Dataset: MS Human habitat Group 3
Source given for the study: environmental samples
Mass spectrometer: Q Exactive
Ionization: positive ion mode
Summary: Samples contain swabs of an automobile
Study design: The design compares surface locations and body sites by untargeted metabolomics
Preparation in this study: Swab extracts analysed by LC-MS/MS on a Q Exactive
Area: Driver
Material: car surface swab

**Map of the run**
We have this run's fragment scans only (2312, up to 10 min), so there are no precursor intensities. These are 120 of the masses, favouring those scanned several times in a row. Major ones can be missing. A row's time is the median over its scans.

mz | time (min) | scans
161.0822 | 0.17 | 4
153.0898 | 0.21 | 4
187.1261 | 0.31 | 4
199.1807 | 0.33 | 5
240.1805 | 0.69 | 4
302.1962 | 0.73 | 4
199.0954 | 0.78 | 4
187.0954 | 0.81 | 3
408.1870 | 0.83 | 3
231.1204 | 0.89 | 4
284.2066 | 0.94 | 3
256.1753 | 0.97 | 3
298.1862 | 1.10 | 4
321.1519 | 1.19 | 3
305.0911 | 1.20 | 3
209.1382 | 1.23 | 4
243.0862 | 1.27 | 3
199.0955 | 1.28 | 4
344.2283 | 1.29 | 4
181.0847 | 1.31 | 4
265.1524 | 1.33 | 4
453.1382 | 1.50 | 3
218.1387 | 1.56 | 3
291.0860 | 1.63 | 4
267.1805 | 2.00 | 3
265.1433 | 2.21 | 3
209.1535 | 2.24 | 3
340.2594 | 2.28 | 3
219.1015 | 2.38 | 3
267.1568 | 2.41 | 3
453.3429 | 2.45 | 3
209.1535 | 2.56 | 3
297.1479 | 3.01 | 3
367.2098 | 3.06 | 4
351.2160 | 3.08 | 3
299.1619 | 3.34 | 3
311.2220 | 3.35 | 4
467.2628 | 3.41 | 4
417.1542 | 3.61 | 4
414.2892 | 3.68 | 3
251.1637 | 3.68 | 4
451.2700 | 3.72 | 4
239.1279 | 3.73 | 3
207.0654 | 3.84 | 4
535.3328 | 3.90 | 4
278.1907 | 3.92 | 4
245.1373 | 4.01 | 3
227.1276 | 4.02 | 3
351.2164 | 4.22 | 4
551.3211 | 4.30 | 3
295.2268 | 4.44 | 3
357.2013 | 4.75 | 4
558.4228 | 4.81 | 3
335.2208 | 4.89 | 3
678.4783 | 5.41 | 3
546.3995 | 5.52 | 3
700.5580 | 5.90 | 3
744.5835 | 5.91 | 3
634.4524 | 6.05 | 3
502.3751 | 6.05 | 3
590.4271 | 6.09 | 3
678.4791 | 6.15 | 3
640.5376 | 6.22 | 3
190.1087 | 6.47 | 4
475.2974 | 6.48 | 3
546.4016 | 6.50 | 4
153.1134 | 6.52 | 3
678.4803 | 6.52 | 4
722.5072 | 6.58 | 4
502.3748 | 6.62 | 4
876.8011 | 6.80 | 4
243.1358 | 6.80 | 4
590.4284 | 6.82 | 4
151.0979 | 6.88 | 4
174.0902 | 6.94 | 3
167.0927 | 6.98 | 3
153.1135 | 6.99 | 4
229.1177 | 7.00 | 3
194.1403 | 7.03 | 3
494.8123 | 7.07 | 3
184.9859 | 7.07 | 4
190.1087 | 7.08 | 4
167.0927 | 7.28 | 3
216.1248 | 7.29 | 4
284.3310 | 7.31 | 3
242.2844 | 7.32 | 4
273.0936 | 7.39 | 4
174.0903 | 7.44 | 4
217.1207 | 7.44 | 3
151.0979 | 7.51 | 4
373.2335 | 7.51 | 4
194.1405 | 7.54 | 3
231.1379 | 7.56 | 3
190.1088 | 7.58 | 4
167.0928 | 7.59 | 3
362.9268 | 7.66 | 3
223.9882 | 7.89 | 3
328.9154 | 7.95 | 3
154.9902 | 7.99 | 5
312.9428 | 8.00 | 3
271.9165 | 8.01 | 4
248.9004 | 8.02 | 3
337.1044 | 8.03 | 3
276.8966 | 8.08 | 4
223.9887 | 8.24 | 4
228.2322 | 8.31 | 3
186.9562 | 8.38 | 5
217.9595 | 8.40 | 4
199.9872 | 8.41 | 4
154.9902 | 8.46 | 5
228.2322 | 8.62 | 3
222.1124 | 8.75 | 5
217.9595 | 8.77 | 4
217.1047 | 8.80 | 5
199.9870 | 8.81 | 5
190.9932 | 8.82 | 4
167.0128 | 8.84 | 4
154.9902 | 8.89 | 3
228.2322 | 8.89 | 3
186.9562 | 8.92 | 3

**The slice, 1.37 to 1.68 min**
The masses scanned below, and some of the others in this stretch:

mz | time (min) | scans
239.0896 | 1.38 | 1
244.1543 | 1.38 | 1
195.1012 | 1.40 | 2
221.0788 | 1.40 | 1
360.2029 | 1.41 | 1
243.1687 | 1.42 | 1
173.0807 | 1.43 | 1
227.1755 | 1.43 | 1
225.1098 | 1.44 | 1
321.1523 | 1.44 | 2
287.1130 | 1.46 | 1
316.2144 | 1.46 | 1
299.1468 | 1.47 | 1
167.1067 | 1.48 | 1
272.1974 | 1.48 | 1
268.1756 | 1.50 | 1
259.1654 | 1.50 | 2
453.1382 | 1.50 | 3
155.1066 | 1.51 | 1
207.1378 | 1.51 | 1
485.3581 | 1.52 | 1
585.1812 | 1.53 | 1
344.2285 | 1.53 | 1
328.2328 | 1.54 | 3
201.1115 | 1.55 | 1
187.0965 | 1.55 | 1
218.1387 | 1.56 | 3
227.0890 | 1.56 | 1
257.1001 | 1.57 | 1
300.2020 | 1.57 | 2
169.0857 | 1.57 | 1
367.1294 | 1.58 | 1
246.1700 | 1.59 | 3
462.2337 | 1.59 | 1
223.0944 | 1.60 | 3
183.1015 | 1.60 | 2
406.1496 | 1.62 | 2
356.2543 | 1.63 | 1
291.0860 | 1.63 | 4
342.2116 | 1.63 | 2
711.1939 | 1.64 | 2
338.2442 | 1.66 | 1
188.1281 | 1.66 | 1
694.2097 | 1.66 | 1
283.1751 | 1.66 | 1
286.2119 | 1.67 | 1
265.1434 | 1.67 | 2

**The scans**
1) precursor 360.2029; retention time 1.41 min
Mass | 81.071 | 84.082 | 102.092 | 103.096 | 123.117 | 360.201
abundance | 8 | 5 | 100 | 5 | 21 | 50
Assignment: Ion C17H30NO7+, likely [M+H]+ of C17H29NO7; structure open. This scan alone may not settle the call.
Candidates for C17H29NO7 [M+H]+, with the chance of each:
- CC1(C)CC(OC(=O)CC(CC(=O)O)C(=O)O)CC(C)(C)N1CCO (in silico) (0.11)
- something else (0.89)
Peaks:
- 81.071 C6H9+
- 102.092 C5H12NO+
- 123.117 C9H15+
- 360.201 precursor

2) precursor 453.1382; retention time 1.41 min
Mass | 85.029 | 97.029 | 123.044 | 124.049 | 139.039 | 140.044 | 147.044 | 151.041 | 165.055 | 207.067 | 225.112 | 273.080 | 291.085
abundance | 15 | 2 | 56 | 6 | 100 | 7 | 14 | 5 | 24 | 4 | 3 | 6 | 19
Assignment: Ion C21H25O11+, likely [M+H]+ of C21H24O11; structure open. Likely class: Flavonoids.
Candidates for C21H24O11 [M+H]+, with the chance of each:
- Catechin 7-O-glucopyranoside, OCC1OC(Oc2cc(O)c3c(c2)OC(c2ccc(O)c(O)c2)C(O)C3)C(O)C(O)C1O (0.50)
- Catechin-5-O-glucoside, OCC1OC(Oc2cc(O)cc3c2CC(O)C(c2ccc(O)c(O)c2)O3)C(O)C(O)C1O (0.17)
- Catechin 4'-O-glucopyranoside, OCC1OC(Oc2ccc(C3Oc4cc(O)cc(O)c4CC3O)cc2O)C(O)C(O)C1O (0.07)
- Catechin 3'-glucoside, OCC1OC(Oc2cc(C3Oc4cc(O)cc(O)c4CC3O)ccc2O)C(O)C(O)C1O (0.05)
- something else (0.21)
Peaks:
- 85.029 C4H5O2+
- 123.044 C7H7O2+
- 139.039 C7H7O3+
- 147.044 C9H7O2+
- 165.055 C9H9O3+
- 291.085 C15H15O6+

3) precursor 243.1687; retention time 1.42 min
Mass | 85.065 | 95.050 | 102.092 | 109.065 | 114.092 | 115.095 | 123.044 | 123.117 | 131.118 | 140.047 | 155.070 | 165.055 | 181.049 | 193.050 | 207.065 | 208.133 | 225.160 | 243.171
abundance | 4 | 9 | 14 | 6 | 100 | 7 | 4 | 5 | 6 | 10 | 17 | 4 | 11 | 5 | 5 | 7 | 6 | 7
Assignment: Ion formula C12H23N2O3+; adduct and structure open.
Peaks:
- 95.050 C6H7O+
- 102.092 C5H12NO+
- 109.065 C7H9O+
- 114.092 C6H12NO+
- 123.117 C9H15+
- 131.118 C6H15N2O+
- 155.070 C8H11O3+
- 208.133 C12H18NO2+
- 225.160 C12H21N2O2+
- 243.171 precursor

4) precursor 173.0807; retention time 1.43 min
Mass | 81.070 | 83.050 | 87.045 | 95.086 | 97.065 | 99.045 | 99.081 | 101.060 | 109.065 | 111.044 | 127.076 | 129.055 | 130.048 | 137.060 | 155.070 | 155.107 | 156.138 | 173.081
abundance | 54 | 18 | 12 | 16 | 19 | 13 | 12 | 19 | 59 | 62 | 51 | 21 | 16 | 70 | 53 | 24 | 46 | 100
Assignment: Ion formula C8H13O4+; adduct and structure open.
Peaks:
- 81.070 C6H9+
- 87.045 C4H7O2+
- 95.086 C7H11+
- 97.065 C6H9O+
- 99.045 C5H7O2+
- 99.081 C6H11O+
- 101.060 C5H9O2+
- 109.065 C7H9O+
- 111.044 C6H7O2+
- 127.076 C7H11O2+
- 129.055 C6H9O3+
- 137.060 C8H9O2+
- 155.070 C8H11O3+
- 173.081 precursor

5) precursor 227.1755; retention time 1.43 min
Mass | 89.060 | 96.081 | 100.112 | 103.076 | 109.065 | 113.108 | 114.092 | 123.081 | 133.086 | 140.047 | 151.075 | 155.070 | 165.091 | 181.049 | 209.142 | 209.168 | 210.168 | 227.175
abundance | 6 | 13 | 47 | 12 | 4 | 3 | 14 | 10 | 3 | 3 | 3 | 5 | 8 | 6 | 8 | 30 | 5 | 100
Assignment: Ion formula C12H23N2O2+; adduct and structure open.
Candidates for C12H22N2O2 [M+H]+, with the chance of each:
- 1,8-diazacyclotetradecane-2,7-dione, O=C1CCCCC(=O)NCCCCCCN1 (0.11)
- something else (0.89)
Peaks:
- 96.081 C6H10N+
- 100.112 C6H14N+
- 103.076 C5H11O2+
- 109.065 C7H9O+
- 113.108 C6H13N2+
- 114.092 C6H12NO+
- 123.081 C8H11O+
- 209.142 C12H19NO2+•
- 227.175 precursor

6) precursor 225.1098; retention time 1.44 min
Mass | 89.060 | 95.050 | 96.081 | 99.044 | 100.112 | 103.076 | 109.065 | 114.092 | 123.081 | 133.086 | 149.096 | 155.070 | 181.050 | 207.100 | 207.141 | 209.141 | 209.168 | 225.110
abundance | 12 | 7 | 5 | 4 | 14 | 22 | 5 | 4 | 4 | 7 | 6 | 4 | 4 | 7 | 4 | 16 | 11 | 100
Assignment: Ion C10H18NaO4+, likely [M+Na]+ of C10H18O4; structure open.
Peaks:
- 89.060 C4H9O2+
- 95.050 C6H7O+
- 99.044 C5H7O2+
- 103.076 C5H11O2+
- 109.065 C7H9O+
- 123.081 C8H11O+
- 149.096 C10H13O+
- 155.070 C8H11O3+
- 207.100 C10H16NaO3+
- 225.110 precursor

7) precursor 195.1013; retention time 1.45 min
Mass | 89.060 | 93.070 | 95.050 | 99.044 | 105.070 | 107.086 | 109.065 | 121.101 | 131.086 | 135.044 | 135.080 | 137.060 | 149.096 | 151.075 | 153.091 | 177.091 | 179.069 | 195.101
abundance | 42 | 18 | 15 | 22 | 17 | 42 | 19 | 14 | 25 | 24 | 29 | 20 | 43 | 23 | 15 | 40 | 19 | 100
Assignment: Ion formula C11H15O3+; adduct and structure open.
Peaks:
- 93.070 C7H9+
- 95.050 C6H7O+
- 99.044 C5H7O2+
- 105.070 C8H9+
- 107.086 C8H11+
- 109.065 C7H9O+
- 121.101 C9H13+
- 131.086 C10H11+
- 135.044 C8H7O2+
- 135.080 C9H11O+
- 137.060 C8H9O2+
- 149.096 C10H13O+
- 151.075 C9H11O2+
- 153.091 C9H13O2+
- 177.091 C11H13O2+
- 195.101 precursor

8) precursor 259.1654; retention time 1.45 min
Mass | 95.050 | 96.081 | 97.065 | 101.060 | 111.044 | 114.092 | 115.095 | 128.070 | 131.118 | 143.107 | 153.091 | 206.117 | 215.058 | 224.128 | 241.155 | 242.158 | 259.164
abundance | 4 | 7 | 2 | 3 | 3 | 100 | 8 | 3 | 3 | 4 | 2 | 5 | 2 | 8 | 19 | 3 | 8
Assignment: Ion C12H23N2O4+, likely [M+H]+ of C12H22N2O4; structure open. Likely class: Fatty Acyls.
Candidates for C12H22N2O4 [M+H]+, with the chance of each:
- NC(=O)CCCCCNC(=O)CCCCC(=O)O (in silico) (0.15)
- something else (0.85)
Peaks:
- 96.081 C6H10N+
- 114.092 C6H12NO+
- 143.107 C8H15O2+
- 206.117 C12H16NO2+
- 224.128 C12H18NO3+
- 241.155 C12H21N2O3+
- 259.164 precursor

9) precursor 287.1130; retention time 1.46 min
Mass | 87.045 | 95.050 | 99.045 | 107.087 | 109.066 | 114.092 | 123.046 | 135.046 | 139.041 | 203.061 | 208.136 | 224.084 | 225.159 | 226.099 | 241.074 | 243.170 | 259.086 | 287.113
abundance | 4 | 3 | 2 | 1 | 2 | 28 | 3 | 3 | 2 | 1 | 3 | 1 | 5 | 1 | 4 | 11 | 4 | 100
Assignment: Tentative composition C13H19O7+. This scan alone may not settle the call.

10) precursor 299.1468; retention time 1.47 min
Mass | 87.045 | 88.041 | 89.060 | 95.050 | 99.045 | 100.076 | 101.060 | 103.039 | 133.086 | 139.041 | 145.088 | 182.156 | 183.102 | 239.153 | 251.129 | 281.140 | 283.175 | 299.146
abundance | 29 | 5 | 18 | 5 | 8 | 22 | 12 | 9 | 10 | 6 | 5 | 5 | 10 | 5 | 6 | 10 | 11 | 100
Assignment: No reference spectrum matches. No formula scored well. Fragments with one fitting formula: 103.039 C4H7O3+, 101.060 C5H9O2+, 100.076 C5H10NO+, 99.045 C5H7O2+, 89.060 C4H9O2+, 87.045 C4H7O2+.

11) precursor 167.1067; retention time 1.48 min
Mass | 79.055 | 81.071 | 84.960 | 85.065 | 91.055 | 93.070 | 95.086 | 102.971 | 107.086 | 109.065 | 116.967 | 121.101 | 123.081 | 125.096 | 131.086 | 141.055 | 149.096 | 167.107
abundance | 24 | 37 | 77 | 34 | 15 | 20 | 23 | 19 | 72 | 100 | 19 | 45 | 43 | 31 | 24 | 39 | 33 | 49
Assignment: Appears at about the same time as scan 6, and the two masses fit one molecule, C10H18O4, as [M+Na]+ there and [M+H-2H2O]+ here. The ion is then C10H15O2+.
Peaks:
- 79.055 C6H7+
- 81.071 C6H9+
- 85.065 C5H9O+
- 91.055 C7H7+
- 93.070 C7H9+
- 95.086 C7H11+
- 107.086 C8H11+
- 109.065 C7H9O+
- 121.101 C9H13+
- 123.081 C8H11O+
- 125.096 C8H13O+
- 131.086 C10H11+
- 149.096 C10H13O+
- 167.107 precursor

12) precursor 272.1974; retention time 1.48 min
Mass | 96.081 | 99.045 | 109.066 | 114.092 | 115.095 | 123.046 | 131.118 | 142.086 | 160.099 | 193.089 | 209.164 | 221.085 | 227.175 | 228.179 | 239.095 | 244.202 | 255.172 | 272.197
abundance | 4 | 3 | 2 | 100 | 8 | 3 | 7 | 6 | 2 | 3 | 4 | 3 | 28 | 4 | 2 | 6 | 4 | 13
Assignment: Ion formula C13H26N3O3+; adduct and structure open.
Candidates for C13H25N3O3 [M+H]+, with the chance of each:
- NC(=O)CCCCCNC(=O)CCCCCNC=O (in silico) (0.10)
- something else (0.90)
Peaks:
- 114.092 C6H12NO+
- 131.118 C6H15N2O+
- 142.086 C7H12NO2+
- 209.164 C12H21N2O+
- 227.175 C12H23N2O2+
- 244.202 C12H26N3O2+
- 272.197 precursor

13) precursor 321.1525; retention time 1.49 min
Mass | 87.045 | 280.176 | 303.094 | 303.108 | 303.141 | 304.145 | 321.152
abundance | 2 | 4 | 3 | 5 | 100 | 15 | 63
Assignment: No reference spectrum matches. No formula scored well. Precursor loses H2O to 303.141.

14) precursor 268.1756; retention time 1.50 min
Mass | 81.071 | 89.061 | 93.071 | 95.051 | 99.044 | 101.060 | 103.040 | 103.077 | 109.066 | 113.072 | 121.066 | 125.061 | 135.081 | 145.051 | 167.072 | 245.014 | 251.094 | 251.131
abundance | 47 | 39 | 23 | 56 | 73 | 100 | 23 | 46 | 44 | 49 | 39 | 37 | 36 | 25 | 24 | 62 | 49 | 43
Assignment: Tentative composition C11H26NO6+. This scan alone may not settle the call.

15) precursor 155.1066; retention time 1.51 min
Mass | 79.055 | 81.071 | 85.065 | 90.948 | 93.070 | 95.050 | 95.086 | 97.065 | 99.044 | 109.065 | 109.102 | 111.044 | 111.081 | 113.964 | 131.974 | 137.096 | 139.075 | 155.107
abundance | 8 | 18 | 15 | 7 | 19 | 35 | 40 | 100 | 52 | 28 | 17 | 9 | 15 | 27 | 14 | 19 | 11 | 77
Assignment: Ion formula C9H15O2+; adduct and structure open. Possibly formed in the source.
Peaks:
- 79.055 C6H7+
- 81.071 C6H9+
- 85.065 C5H9O+
- 93.070 C7H9+
- 95.050 C6H7O+
- 95.086 C7H11+
- 97.065 C6H9O+
- 99.044 C5H7O2+
- 109.065 C7H9O+
- 109.102 C8H13+
- 111.044 C6H7O2+
- 111.081 C7H11O+
- 137.096 C9H13O+
- 139.075 C8H11O2+
- 155.107 precursor

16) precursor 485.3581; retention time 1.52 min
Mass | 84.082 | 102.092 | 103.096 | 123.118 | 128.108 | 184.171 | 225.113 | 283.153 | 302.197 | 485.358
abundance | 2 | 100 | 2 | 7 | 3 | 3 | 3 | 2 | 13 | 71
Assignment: [M+H]+ of C26H48N2O6, probably CC1(C)CC(OC(=O)CCC(=O)OC2CC(C)(C)N(CCO)C(C)(C)C2)CC(C)(C)N1CCO. Likely class: Piperidines.
Candidates for C26H48N2O6 [M+H]+, with the chance of each:
- CC1(C)CC(OC(=O)CCC(=O)OC2CC(C)(C)N(CCO)C(C)(C)C2)CC(C)(C)N1CCO (0.72)
- CCON1C(C)(C)CC(OC(=O)CCC(=O)OC2CC(C)(C)N(OCC)C(C)(C)C2)CC1(C)C (0.04)
- something else (0.24)
Peaks:
- 102.092 C5H12NO+
- 302.197 C15H28NO5+ (*OC(=O)CCC(=O)OC1CC(C)(C)N(CCO)C(C)(C)C1)
- 485.358 precursor

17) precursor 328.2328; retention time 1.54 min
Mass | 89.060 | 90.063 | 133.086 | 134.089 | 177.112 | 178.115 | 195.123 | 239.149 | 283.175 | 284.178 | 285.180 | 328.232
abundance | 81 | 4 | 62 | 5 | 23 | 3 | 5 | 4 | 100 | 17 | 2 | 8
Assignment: [M+NH4]+ of C14H30O7; best candidate, uncertain: CCOCCOCCOCCOCCOCCOCCO. Likely class: Organooxygen compounds.
Candidates for C14H30O7 [M+NH4]+, with the chance of each:
- CCOCCOCCOCCOCCOCCOCCO (0.62)
- something else (0.38)
Peaks:
- 89.060 C4H9O2+
- 177.112 C8H17O4+
- 195.123 C8H19O5+
- 239.149 C10H23O6+
- 283.175 C12H27O7+
- 328.232 precursor

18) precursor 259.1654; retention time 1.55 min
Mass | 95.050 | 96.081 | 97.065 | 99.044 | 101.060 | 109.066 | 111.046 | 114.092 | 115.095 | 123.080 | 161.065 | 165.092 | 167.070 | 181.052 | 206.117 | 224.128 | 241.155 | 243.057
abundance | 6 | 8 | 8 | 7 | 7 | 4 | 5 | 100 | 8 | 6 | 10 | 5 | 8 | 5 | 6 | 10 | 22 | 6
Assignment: Ion formula C12H23N2O4+; adduct and structure open.
Peaks:
- 95.050 C6H7O+
- 96.081 C6H10N+
- 97.065 C6H9O+
- 99.044 C5H7O2+
- 101.060 C5H9O2+
- 114.092 C6H12NO+
- 123.080 C8H11O+
- 167.070 C9H11O3+
- 206.117 C12H16NO2+
- 224.128 C12H18NO3+
- 241.155 C12H21N2O3+

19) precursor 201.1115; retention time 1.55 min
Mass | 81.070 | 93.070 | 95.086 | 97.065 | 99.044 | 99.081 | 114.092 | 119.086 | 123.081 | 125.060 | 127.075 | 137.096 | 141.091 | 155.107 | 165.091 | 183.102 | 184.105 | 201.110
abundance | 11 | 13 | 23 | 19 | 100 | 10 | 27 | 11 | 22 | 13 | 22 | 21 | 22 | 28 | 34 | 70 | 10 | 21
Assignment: Ion formula C10H17O4+; adduct and structure open.
Peaks:
- 81.070 C6H9+
- 93.070 C7H9+
- 95.086 C7H11+
- 97.065 C6H9O+
- 99.044 C5H7O2+
- 99.081 C6H11O+
- 119.086 C9H11+
- 123.081 C8H11O+
- 125.060 C7H9O2+
- 127.075 C7H11O2+
- 137.096 C9H13O+
- 141.091 C8H13O2+
- 155.107 C9H15O2+
- 165.091 C10H13O2+
- 183.102 C10H15O3+
- 201.110 precursor

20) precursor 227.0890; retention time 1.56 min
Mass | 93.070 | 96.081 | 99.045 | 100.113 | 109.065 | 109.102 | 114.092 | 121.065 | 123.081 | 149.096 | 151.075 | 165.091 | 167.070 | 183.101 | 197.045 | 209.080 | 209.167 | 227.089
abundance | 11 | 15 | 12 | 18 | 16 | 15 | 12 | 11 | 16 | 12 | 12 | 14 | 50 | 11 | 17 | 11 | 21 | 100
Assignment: Ion formula C9H16NaO5+; adduct and structure open. This ion alone may not settle the call.

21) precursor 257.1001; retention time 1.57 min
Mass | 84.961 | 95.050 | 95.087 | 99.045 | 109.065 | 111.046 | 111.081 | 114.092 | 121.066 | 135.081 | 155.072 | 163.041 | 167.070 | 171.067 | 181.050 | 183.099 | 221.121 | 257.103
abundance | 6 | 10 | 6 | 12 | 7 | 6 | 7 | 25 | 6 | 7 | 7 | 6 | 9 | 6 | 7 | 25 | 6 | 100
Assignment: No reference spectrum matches. No formula scored well. Precursor loses C2H2O3 to 183.099. Fragments with one fitting formula: 114.092 C6H12NO+, 111.081 C7H11O+, 99.045 C5H7O2+, 95.050 C6H7O+.

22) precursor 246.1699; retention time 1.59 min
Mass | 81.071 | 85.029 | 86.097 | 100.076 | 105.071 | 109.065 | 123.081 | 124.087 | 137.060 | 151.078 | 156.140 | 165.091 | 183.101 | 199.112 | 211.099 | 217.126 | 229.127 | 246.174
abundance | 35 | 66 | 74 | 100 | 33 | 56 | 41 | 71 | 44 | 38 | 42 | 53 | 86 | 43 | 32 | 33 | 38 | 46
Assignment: Tentative composition C12H24NO4+.

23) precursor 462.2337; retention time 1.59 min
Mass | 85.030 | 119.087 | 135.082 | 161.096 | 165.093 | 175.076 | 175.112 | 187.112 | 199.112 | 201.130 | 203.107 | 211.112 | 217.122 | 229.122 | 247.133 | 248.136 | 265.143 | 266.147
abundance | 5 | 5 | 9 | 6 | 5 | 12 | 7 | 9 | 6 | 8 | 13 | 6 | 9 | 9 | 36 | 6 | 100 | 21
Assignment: Ion C21H36NO10+, likely [M+NH4]+ of C21H32O10; structure open. Likely class: Prenol lipids.
Candidates for C21H32O10 [M+NH4]+, with the chance of each:
- dihydrophaseic acid 4-O-glucoside, CC(C=CC1(O)C2(C)COC1(C)CC(OC1OC(CO)C(O)C(O)C1O)C2)=CC(=O)O (0.28)
- CC1C2(OC3OC(CO)C(O)C(O)C3O)CC34CC(=O)OC3(CC(O)C4C)C1(C)CO2 (0.05)
- something else (0.67)
Peaks:
- 161.096 C11H13O+
- 175.076 C11H11O2+
- 175.112 C12H15O+
- 187.112 C13H15O+
- 199.112 C14H15O+
- 203.107 C13H15O2+
- 211.112 C15H15O+
- 217.122 C14H17O2+
- 229.122 C15H17O2+
- 247.133 C15H19O3+
- 265.143 C15H21O4+

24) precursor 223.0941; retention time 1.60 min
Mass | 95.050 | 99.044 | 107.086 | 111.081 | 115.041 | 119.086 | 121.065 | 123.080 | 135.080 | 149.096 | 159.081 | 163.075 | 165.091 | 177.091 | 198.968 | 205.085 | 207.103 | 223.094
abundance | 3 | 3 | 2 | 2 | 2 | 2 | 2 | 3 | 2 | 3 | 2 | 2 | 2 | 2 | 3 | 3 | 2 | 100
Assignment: Ion C10H16NaO4+, likely [M+Na]+ of C10H16O4; structure open.
Peaks:
- 95.050 C6H7O+
- 99.044 C5H7O2+
- 107.086 C8H11+
- 111.081 C7H11O+
- 119.086 C9H11+
- 121.065 C8H9O+
- 123.080 C8H11O+
- 135.080 C9H11O+
- 149.096 C10H13O+
- 163.075 C10H11O2+
- 165.091 C10H13O2+
- 223.094 precursor

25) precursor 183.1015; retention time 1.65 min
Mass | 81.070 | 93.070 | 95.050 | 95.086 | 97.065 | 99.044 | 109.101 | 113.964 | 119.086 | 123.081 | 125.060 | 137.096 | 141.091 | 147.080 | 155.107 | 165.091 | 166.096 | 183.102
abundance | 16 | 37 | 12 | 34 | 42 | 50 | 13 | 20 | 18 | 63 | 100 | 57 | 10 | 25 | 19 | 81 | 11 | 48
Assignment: Ion formula C10H15O3+; adduct and structure open.
Peaks:
- 81.070 C6H9+
- 93.070 C7H9+
- 95.050 C6H7O+
- 95.086 C7H11+
- 97.065 C6H9O+
- 99.044 C5H7O2+
- 109.101 C8H13+
- 119.086 C9H11+
- 123.081 C8H11O+
- 125.060 C7H9O2+
- 137.096 C9H13O+
- 141.091 C8H13O2+
- 147.080 C10H11O+
- 155.107 C9H15O2+
- 165.091 C10H13O2+
- 183.102 precursor

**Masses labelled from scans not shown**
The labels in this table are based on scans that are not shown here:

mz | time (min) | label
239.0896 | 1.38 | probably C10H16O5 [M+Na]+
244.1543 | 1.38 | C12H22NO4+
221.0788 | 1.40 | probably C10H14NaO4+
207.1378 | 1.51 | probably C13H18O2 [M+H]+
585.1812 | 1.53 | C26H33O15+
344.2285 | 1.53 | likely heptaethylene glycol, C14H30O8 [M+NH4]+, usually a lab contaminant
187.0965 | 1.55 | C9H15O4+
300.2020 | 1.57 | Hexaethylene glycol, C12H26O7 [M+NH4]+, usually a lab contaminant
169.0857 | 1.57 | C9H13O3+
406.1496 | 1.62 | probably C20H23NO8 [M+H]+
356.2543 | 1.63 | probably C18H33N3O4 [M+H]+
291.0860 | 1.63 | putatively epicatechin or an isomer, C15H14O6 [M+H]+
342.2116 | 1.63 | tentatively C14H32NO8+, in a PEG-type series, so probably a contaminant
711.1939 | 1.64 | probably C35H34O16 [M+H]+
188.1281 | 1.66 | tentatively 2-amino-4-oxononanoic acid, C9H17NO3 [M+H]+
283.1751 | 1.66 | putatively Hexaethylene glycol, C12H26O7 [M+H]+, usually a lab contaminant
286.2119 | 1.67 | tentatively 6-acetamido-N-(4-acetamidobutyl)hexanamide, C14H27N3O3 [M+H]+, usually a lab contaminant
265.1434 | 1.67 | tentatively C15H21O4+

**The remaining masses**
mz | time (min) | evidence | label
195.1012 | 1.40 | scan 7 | C11H15O3+
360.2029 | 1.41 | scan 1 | probably C17H29NO7 [M+H]+
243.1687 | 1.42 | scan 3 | C12H23N2O3+
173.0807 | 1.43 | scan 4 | C8H13O4+
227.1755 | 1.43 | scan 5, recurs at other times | C12H23N2O2+ (perhaps background, or a peak's tail)
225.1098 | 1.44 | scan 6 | probably C10H18O4 [M+Na]+
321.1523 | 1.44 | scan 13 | unknown
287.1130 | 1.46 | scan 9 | tentatively C13H19O7+
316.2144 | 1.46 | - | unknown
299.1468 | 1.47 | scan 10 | unknown
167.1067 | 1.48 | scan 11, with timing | probably [M+H-2H2O]+ of the molecule that gives 225.1098 (C10H18O4)
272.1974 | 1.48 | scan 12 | C13H26N3O3+
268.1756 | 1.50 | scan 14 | tentatively C11H26NO6+
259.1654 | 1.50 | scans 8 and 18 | probably C12H22N2O4 [M+H]+
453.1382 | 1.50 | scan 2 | probably C21H24O11 [M+H]+
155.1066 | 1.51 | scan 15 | C9H15O2+
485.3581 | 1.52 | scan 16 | likely CC1(C)CC(OC(=O)CCC(=O)OC2CC(C)(C)N(CCO)C(C)(C)C2)CC(C)(C)N1CCO, C26H48N2O6 [M+H]+, usually a lab contaminant
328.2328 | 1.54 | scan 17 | tentatively CCOCCOCCOCCOCCOCCOCCO, C14H30O7 [M+NH4]+, usually a lab contaminant
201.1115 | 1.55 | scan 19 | C10H17O4+
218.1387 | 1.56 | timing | probably [M+NH4]+ of the molecule that gives 223.0944 (C10H16O4)
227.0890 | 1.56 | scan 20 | probably C9H16NaO5+
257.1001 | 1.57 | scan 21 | unknown
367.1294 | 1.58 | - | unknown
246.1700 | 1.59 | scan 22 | tentatively C12H24NO4+
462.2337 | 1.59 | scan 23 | probably C21H32O10 [M+NH4]+
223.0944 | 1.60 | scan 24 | probably C10H16O4 [M+Na]+
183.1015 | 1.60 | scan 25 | C10H15O3+
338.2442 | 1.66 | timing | probably [M+H-H2O]+ of the molecule that gives 356.2543 (C18H33N3O4)
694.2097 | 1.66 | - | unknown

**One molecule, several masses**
- At 1.44 min, 2 masses probably come from one molecule, C10H18O4: 225.1098 [M+Na]+ and 167.1067 [M+H-2H2O]+.
- At 1.60 min, 2 masses probably come from one molecule, C10H16O4: 223.0944 [M+Na]+ and 218.1387 [M+NH4]+.
- At 1.63 min, 2 masses probably come from one molecule, C18H33N3O4: 356.2543 [M+H]+ and 338.2442 [M+H-H2O]+.